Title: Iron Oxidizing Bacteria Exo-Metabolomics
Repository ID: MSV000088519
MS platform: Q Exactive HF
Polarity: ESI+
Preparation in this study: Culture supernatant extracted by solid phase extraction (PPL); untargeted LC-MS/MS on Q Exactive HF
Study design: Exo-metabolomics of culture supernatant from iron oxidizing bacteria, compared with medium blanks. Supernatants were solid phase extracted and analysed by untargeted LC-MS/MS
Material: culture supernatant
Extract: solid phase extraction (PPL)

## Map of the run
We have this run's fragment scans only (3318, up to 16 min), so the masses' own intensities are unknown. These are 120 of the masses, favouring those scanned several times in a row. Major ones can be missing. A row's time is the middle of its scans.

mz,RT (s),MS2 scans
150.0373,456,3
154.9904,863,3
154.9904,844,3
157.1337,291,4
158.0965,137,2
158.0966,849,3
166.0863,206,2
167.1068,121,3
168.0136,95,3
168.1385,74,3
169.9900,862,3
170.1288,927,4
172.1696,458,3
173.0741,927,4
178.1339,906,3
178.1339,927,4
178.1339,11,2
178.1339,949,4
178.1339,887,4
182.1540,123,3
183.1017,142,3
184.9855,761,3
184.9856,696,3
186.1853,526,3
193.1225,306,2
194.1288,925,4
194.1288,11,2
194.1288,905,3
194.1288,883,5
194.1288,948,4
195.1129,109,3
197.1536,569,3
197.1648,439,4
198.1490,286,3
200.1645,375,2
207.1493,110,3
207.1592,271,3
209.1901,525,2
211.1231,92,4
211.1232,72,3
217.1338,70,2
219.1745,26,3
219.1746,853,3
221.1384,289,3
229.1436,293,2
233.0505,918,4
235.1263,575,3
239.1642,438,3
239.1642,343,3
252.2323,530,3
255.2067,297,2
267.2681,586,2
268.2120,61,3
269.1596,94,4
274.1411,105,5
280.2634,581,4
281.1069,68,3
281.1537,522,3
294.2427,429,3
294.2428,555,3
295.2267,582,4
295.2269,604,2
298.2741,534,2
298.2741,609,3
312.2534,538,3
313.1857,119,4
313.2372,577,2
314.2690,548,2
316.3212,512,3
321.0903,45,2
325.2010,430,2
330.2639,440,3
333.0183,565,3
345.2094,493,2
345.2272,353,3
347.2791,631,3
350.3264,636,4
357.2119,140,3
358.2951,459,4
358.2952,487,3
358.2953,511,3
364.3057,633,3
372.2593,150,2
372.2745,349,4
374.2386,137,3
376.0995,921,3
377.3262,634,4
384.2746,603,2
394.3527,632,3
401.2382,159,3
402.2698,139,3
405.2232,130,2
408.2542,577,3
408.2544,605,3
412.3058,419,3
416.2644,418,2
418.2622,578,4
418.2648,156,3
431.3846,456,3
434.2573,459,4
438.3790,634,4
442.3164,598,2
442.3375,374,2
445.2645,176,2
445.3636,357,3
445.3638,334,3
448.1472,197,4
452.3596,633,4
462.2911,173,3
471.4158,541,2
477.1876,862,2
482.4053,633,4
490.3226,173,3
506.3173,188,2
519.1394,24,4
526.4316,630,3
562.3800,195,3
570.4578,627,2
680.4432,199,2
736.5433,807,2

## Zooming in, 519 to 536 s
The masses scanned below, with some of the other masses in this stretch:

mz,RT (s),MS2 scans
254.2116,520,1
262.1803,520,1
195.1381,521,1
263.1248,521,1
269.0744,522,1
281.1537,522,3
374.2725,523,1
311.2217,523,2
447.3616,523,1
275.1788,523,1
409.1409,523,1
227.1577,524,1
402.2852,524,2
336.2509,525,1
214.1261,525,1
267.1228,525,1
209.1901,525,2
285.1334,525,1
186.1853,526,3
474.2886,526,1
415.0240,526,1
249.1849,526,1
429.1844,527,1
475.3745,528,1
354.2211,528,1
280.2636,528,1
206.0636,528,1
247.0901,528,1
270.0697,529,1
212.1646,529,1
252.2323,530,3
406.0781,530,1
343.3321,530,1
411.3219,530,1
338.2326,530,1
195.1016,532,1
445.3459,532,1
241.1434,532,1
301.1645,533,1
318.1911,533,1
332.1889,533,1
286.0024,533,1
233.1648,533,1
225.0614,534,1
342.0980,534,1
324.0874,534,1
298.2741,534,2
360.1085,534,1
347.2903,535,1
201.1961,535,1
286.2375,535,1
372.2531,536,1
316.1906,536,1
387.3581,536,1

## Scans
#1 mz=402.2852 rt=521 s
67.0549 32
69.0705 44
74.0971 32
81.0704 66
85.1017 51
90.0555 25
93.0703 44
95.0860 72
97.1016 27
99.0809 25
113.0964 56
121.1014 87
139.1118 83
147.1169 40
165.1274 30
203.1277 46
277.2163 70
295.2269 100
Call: Ion formula C21H40NO6+; adduct and structure open. Estimated probability 0.91.
Assigned peaks: 295.2269 C18H31O3+ | 277.2163 C18H29O2+ | 203.1277 C10H19O4+ | 165.1274 C11H17O+ | 147.1169 C11H15+ | 139.1118 C9H15O+ | 121.1014 C9H13+ | 113.0964 C7H13O+ | 99.0809 C6H11O+ | 97.1016 C7H13+ | 95.0860 C7H11+ | 93.0703 C7H9+ | 90.0555 C3H8NO2+ | 85.1017 C6H13+ | 81.0704 C6H9+ | 74.0971 C4H12N+ | 69.0705 C5H9+ | 67.0549 C5H7+

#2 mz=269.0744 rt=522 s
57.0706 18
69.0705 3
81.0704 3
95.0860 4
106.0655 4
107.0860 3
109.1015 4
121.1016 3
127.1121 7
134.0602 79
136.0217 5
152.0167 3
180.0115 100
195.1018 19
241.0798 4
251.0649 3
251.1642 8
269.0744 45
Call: No confident formula. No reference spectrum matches.

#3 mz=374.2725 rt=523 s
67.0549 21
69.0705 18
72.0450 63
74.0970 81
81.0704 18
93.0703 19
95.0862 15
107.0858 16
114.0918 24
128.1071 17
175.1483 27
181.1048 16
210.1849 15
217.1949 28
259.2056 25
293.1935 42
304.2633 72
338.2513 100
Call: Tentative composition C20H40NO3S+. Estimated probability 0.56.
Assigned peaks: 338.2513 C20H36NOS+ loss of 2 H2O | 293.1935 C18H29OS+ | 259.2056 C18H27O+ | 181.1048 C11H17S+ | 175.1483 C13H19+ | 128.1071 C7H14NO+ | 114.0918 C6H12NO+ | 107.0858 C8H11+ | 95.0862 C7H11+ | 93.0703 C7H9+ | 81.0704 C6H9+ | 74.0970 C4H12N+ | 72.0450 C3H6NO+ | 69.0705 C5H9+ | 67.0549 C5H7+

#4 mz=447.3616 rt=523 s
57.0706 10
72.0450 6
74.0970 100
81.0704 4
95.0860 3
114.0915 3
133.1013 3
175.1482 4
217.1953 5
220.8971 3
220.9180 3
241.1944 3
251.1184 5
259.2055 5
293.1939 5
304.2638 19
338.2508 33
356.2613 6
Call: By mass alone: 74.0970 C4H12N+, 72.0450 C3H6NO+. No confident formula. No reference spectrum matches.

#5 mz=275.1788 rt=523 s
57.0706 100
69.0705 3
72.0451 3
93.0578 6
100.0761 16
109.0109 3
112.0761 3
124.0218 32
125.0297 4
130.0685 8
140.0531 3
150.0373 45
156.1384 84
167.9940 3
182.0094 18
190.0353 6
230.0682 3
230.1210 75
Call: Mass differences fit C2H7N to 230.1210. By mass alone: 156.1384 C9H18NO+, 100.0761 C5H10NO+. No confident formula. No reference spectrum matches.

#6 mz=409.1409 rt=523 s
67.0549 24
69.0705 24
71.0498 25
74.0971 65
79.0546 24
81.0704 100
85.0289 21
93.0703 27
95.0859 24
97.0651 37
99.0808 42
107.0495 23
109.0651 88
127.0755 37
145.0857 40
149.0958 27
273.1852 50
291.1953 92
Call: By mass alone: 127.0755 C7H11O2+, 109.0651 C7H9O+, 107.0495 C7H7O+, 99.0808 C6H11O+, 97.0651 C6H9O+, 95.0859 C7H11+, 93.0703 C7H9+, 85.0289 C4H5O2+, 81.0704 C6H9+, 79.0546 C6H7+, 74.0971 C4H12N+, 71.0498 C4H7O+, 69.0705 C5H9+, 67.0549 C5H7+. No confident formula. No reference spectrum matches.

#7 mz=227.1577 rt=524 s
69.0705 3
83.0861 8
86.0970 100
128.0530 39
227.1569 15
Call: C12H23N2S+; most likely C12H22N2S as [M+H]+. No structure assigned. Estimated probability 0.97.
Assigned peaks: 227.1569 C12H23N2S+ (precursor) | 128.0530 C6H10NS+ loss of C6H13N | 86.0970 C5H12N+ | 83.0861 C6H11+
Possible structures for C12H22N2S [M+H]+ (probability): N-cyclohexylpiperidine-1-carbothioamide, S=C(NC1CCCCC1)N1CCCCC1 (49%) | not listed (51%)

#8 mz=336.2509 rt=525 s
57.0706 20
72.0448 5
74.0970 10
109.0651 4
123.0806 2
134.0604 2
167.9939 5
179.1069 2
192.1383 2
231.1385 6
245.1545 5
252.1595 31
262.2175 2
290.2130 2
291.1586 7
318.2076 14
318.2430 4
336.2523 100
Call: By mass alone: 123.0806 C8H11O+, 109.0651 C7H9O+, 74.0970 C4H12N+, 72.0448 C3H6NO+. No confident formula. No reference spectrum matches.

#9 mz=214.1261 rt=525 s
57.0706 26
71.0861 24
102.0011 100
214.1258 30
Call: C11H19NOS, seen as [M+H]+; assigned to Octhilinone, CCCCCCCCn1sccc1=O. Estimated probability 0.97.
Assigned peaks: 214.1258 C11H20NOS+ (precursor) | 102.0011 C3H4NOS+ | 71.0861 C5H11+ (*CCCCC) | 57.0706 C4H9+ (*CCCC)
Possible structures for C11H19NOS [M+H]+ (probability): Octhilinone, CCCCCCCCn1sccc1=O (97%) | not listed (3%)

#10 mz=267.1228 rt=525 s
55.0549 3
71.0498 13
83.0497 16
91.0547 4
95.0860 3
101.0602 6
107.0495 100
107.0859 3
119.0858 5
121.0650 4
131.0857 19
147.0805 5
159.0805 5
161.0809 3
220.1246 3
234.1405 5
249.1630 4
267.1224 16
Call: Ion formula C14H19O5+; adduct and structure open. Estimated probability 0.99.
Assigned peaks: 267.1224 C14H19O5+ (precursor) | 159.0805 C11H11O+ | 147.0805 C10H11O+ | 131.0857 C10H11+ | 119.0858 C9H11+ | 107.0495 C7H7O+ | 101.0602 C5H9O2+ | 91.0547 C7H7+ | 83.0497 C5H7O+ | 71.0498 C4H7O+

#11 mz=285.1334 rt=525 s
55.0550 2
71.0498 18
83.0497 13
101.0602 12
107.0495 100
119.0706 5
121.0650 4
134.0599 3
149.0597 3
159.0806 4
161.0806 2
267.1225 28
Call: C14H21O6+; most likely C14H20O6 as [M+H]+. No structure assigned. Estimated probability 1.00. Likely class: Fatty Acyls.
Assigned peaks: 159.0806 C11H11O+ | 119.0706 C5H11O3+ | 107.0495 C7H7O+ | 101.0602 C5H9O2+ | 83.0497 C5H7O+ | 71.0498 C4H7O+
Possible structures for C14H20O6 [M+H]+ (probability): O=C(CCc1ccc(O)cc1)OCC(CO)(CO)CO (in silico) (18%) | not listed (82%)

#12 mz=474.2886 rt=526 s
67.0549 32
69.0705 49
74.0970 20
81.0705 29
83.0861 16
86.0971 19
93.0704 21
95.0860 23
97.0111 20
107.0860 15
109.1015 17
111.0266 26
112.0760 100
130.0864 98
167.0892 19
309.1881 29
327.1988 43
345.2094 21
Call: Formula candidates: C24H44NO6S+ 0.61. Assuming C24H44NO6S+: fragments: 345.2094 C18H33O4S+, 167.0892 C10H15S+, 130.0864 C6H12NO2+, 112.0760 C6H10NO+, 111.0266 C6H7S+, 109.1015 C8H13+, 107.0860 C8H11+, 97.0111 C5H5S+, 95.0860 C7H11+, 93.0704 C7H9+, 86.0971 C5H12N+, 83.0861 C6H11+, 81.0705 C6H9+, 74.0970 C4H12N+, 69.0705 C5H9+, 67.0549 C5H7+. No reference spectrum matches.

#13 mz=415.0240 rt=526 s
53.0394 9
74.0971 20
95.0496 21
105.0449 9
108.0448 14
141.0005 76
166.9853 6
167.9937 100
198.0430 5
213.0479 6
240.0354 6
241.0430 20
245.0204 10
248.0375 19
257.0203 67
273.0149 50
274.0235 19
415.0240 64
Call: C19H15N2O3S3+; most likely C19H14N2O3S3 as [M+H]+. No structure assigned. Estimated probability 0.99.
Assigned peaks: 415.0240 C19H15N2O3S3+ (precursor) | 274.0235 C13H10N2OS2+• | 257.0203 C13H9N2S2+ | 248.0375 C12H10NO3S+ | 245.0204 C12H9N2S2+ | 241.0430 C13H9N2OS+ | 213.0479 C12H9N2S+ | 167.9937 C7H6NS2+ | 141.0005 C6H5O2S+ | 108.0448 C6H6NO+ | 105.0449 C6H5N2+ | 95.0496 C6H7O+ | 53.0394 C4H5+

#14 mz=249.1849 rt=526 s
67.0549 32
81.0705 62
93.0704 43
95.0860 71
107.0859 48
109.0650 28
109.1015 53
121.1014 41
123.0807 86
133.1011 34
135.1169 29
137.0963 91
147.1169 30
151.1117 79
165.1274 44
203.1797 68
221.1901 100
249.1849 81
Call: Ion formula C16H25O2+; adduct and structure open. Estimated probability 1.00.
Assigned peaks: 249.1849 C16H25O2+ (precursor) | 221.1901 C15H25O+ loss of CO | 203.1797 C15H23+ loss of CH2O2 | 165.1274 C11H17O+ loss of C5H8O | 151.1117 C10H15O+ loss of C6H10O | 147.1169 C11H15+ | 137.0963 C9H13O+ | 135.1169 C10H15+ | 133.1011 C10H13+ | 123.0807 C8H11O+ | 121.1014 C9H13+ | 109.1015 C8H13+ | 109.0650 C7H9O+ | 107.0859 C8H11+ | 95.0860 C7H11+ | 93.0704 C7H9+ | 81.0705 C6H9+ | 67.0549 C5H7+

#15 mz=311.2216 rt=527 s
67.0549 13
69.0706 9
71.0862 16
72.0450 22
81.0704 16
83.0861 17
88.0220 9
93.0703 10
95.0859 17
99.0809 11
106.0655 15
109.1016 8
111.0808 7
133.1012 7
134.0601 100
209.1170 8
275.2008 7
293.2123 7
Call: Ion formula C18H31O4+; adduct and structure open. Much of the strong signal is not assigned to this ion.

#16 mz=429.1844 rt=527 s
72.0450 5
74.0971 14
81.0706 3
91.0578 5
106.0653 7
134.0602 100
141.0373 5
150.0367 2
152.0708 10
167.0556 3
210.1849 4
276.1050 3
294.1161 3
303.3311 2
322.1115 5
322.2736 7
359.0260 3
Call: Formula candidates: C23H29N2O4S+ 0.61. The first would be C23H28N2O4S as [M+H]+. Assuming C23H29N2O4S+: assigned product ions: 322.1115 C16H20NO4S+, 152.0708 C8H10NO2+, 141.0373 C7H9OS+, 134.0602 C8H8NO+, 106.0653 C7H8N+, 91.0578 C4H11S+, 74.0971 C4H12N+, 72.0450 C3H6NO+. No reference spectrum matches.

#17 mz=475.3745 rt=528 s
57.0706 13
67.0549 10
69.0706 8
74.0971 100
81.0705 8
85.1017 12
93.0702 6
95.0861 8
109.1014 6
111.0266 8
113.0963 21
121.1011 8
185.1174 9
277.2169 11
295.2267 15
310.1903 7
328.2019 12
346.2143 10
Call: By mass alone: 113.0963 C7H13O+, 109.1014 C8H13+, 95.0861 C7H11+, 93.0702 C7H9+, 85.1017 C6H13+, 81.0705 C6H9+, 74.0971 C4H12N+, 69.0706 C5H9+, 67.0549 C5H7+. Formula candidates: C25H51N2O6+ 0.38. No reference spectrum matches.

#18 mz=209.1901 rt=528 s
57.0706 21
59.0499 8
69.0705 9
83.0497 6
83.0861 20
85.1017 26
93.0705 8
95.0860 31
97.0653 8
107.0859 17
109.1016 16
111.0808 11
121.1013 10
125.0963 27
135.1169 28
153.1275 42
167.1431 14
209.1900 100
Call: Ion formula C14H25O+; adduct and structure open. Estimated probability 1.00.
Assigned peaks: 209.1900 C14H25O+ (precursor) | 167.1431 C11H19O+ loss of C3H6 | 153.1275 C10H17O+ loss of C4H8 | 135.1169 C10H15+ loss of C4H10O | 125.0963 C8H13O+ loss of C6H12 | 121.1013 C9H13+ loss of C5H12O | 111.0808 C7H11O+ loss of C7H14 | 109.1016 C8H13+ | 107.0859 C8H11+ | 97.0653 C6H9O+ | 95.0860 C7H11+ | 93.0705 C7H9+ | 85.1017 C6H13+ | 83.0861 C6H11+ | 83.0497 C5H7O+ | 69.0705 C5H9+ | 59.0499 C3H7O+ | 57.0706 C4H9+

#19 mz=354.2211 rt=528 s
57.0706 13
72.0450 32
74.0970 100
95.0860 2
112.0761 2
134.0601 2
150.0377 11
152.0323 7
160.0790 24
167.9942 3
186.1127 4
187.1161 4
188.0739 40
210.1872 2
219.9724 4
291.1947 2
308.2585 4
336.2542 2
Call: By mass alone: 74.0970 C4H12N+, 72.0450 C3H6NO+, 57.0706 C4H9+. No confident formula. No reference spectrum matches.

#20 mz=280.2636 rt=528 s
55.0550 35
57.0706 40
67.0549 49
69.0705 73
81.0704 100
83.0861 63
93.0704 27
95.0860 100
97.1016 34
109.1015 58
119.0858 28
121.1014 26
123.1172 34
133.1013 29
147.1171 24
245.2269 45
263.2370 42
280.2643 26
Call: Ion formula C18H34NO+; adduct and structure open. Estimated probability 1.00. Likely class: Fatty Acyls.
Assigned peaks: 280.2643 C18H34NO+ (precursor) | 263.2370 C18H31O+ loss of NH3 | 245.2269 C18H29+ loss of H2O + NH3 | 147.1171 C11H15+ | 133.1013 C10H13+ | 123.1172 C9H15+ | 121.1014 C9H13+ | 119.0858 C9H11+ | 109.1015 C8H13+ | 97.1016 C7H13+ | 95.0860 C7H11+ | 93.0704 C7H9+ | 83.0861 C6H11+ | 81.0704 C6H9+ | 69.0705 C5H9+ | 67.0549 C5H7+ | 57.0706 C4H9+ | 55.0550 C4H7+

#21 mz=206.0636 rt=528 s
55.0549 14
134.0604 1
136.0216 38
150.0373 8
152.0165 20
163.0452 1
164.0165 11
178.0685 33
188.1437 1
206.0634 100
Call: Tentative composition C11H12NOS+. Estimated probability 0.82.
Assigned peaks: 206.0634 C11H12NOS+ (precursor) | 178.0685 C10H12NS+ loss of CO | 164.0165 C8H6NOS+ loss of C3H6 | 152.0165 C7H6NOS+ loss of C4H6 | 150.0373 C8H8NS+ loss of C3H4O | 136.0216 C7H6NS+ loss of C4H6O | 55.0549 C4H7+
Possible structures for C11H13NO2S [M+H-H2O]+ (probability): CC(C)(O)Cn1c(=O)sc2ccccc21 (in silico) (12%) | not listed (88%)

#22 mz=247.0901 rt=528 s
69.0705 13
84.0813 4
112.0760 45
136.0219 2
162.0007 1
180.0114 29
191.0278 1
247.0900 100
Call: [M+H]+ of C13H14N2OS; best candidate, uncertain: 1,3-benzothiazol-2-yl(piperidin-1-yl)methanone, O=C(c1nc2ccccc2s1)N1CCCCC1. Estimated probability 0.66.
Assigned peaks: 247.0900 C13H15N2OS+ (precursor) | 112.0760 C6H10NO+ | 84.0813 C5H10N+ | 69.0705 C5H9+
Possible structures for C13H14N2OS [M+H]+ (probability): 1,3-benzothiazol-2-yl(piperidin-1-yl)methanone, O=C(c1nc2ccccc2s1)N1CCCCC1 (66%) | not listed (34%)

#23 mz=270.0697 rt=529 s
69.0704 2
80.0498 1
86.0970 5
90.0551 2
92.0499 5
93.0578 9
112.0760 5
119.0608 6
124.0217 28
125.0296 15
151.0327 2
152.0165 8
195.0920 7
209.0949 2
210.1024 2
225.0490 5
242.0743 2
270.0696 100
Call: C14H12N3OS+; most likely C14H11N3OS as [M+H]+. No structure assigned. Estimated probability 0.86.
Assigned peaks: 270.0696 C14H12N3OS+ (precursor) | 225.0490 C13H9N2S+ loss of CH3NO | 210.1024 C13H12N3+ loss of COS | 195.0920 C13H11N2+ loss of CHNOS | 152.0165 C7H6NOS+ | 151.0327 C7H7N2S+ | 125.0296 C6H7NS+• | 124.0217 C6H6NS+ | 119.0608 C7H7N2+ | 93.0578 C6H7N+• | 92.0499 C6H6N+ | 80.0498 C5H6N+
Possible structures for C14H11N3OS [M+H]+ (probability): 3-anilino-4-phenyl-1,2,4-thiadiazol-5-one, O=c1snc(Nc2ccccc2)n1-c1ccccc1 (16%) | not listed (84%)

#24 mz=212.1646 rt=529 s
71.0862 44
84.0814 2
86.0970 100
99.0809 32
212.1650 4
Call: Ion formula C12H22NO2+; adduct and structure open. Estimated probability 1.00.
Assigned peaks: 212.1650 C12H22NO2+ (precursor) | 99.0809 C6H11O+ | 86.0970 C5H12N+ | 71.0862 C5H11+

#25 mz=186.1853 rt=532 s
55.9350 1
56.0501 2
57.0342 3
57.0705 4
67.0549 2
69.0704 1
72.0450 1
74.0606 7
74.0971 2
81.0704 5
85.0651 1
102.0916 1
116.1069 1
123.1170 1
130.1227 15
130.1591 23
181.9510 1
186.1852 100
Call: C11H24NO+; most likely C11H23NO as [M+H]+. No structure assigned. Estimated probability 0.89.
Assigned peaks: 186.1852 C11H24NO+ (precursor) | 130.1591 C8H20N+ loss of C3H4O | 130.1227 C7H16NO+ loss of C4H8 | 123.1170 C9H15+ | 81.0704 C6H9+ | 74.0971 C4H12N+ | 74.0606 C3H8NO+ | 67.0549 C5H7+ | 57.0705 C4H9+ | 57.0342 C3H5O+ | 56.0501 C3H6N+
Possible structures for C11H23NO [M+H]+ (probability): N,N-dibutylpropanamide, CCCCN(CCCC)C(=O)CC (30%) | not listed (70%)

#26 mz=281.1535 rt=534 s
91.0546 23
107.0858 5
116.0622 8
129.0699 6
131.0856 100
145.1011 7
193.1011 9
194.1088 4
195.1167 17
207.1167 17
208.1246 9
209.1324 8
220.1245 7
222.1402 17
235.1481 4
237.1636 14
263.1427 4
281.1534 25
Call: Ion formula C19H21O2+; adduct and structure open. Estimated probability 1.00.
Assigned peaks: 281.1534 C19H21O2+ (precursor) | 237.1636 C18H21+ loss of CO2 | 235.1481 C18H19+ loss of CH2O2 | 222.1402 C17H18+• | 209.1324 C16H17+ loss of C3H4O2 | 207.1167 C16H15+ loss of C3H6O2 | 195.1167 C15H15+ loss of C4H6O2 | 193.1011 C15H13+ loss of C4H8O2 | 145.1011 C11H13+ | 131.0856 C10H11+ | 129.0699 C10H9+ | 107.0858 C8H11+ | 91.0546 C7H7+

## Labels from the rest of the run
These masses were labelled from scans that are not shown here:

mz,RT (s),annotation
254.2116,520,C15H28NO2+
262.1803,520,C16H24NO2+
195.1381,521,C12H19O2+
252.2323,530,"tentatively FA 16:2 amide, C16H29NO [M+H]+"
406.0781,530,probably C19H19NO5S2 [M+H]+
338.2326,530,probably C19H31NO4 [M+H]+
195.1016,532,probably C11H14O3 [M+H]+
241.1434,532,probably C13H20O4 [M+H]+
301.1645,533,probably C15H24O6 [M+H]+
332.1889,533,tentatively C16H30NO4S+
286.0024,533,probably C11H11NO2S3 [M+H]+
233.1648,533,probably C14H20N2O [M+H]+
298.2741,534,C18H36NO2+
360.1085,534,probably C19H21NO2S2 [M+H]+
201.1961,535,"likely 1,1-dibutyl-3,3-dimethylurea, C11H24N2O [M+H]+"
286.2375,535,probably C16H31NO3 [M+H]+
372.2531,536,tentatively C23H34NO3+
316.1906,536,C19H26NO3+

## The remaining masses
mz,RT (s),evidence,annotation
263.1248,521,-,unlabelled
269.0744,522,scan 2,unlabelled
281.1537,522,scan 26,C19H21O2+
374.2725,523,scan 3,tentatively C20H40NO3S+
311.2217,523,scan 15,probably C18H31O4+ (the spectrum may be mixed)
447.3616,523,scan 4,unlabelled
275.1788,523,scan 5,unlabelled
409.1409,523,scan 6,unlabelled
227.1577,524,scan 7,probably C12H22N2S [M+H]+
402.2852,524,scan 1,C21H40NO6+
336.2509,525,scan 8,unlabelled
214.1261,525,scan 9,"Octhilinone, C11H19NOS [M+H]+, usually a lab contaminant"
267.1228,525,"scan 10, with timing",probably [M+H-H2O]+ of the molecule that gives 285.1334 (C14H20O6)
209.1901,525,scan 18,C14H25O+
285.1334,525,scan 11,probably C14H20O6 [M+H]+
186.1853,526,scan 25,probably C11H23NO [M+H]+
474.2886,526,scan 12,unlabelled
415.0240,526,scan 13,probably C19H14N2O3S3 [M+H]+
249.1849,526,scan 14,C16H25O2+
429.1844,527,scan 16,unlabelled
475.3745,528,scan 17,unlabelled
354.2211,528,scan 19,unlabelled
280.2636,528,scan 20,C18H34NO+
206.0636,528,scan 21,tentatively C11H12NOS+
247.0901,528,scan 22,"tentatively 1,3-benzothiazol-2-yl(piperidin-1-yl)methanone, C13H14N2OS [M+H]+"
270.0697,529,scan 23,probably C14H11N3OS [M+H]+
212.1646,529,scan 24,C12H22NO2+
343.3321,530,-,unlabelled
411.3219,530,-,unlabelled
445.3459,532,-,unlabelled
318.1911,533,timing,probably [M+NH4]+ of the molecule that gives 301.1645 (C15H24O6)
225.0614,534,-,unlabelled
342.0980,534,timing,probably [M+H-H2O]+ of the molecule that gives 360.1085 (C19H21NO2S2)
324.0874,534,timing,probably [M+H-2H2O]+ of the molecule that gives 360.1085 (C19H21NO2S2)
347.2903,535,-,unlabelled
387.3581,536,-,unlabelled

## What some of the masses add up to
- At 525 s, 2 masses probably come from one molecule, C14H20O6: 285.1334 [M+H]+ and 267.1228 [M+H-H2O]+.
- At 533 s, 2 masses probably come from one molecule, C15H24O6: 301.1645 [M+H]+ and 318.1911 [M+NH4]+.
- At 534 s, 3 masses probably come from one molecule, C19H21NO2S2: 360.1085 [M+H]+, 342.0980 [M+H-H2O]+ and 324.0874 [M+H-2H2O]+.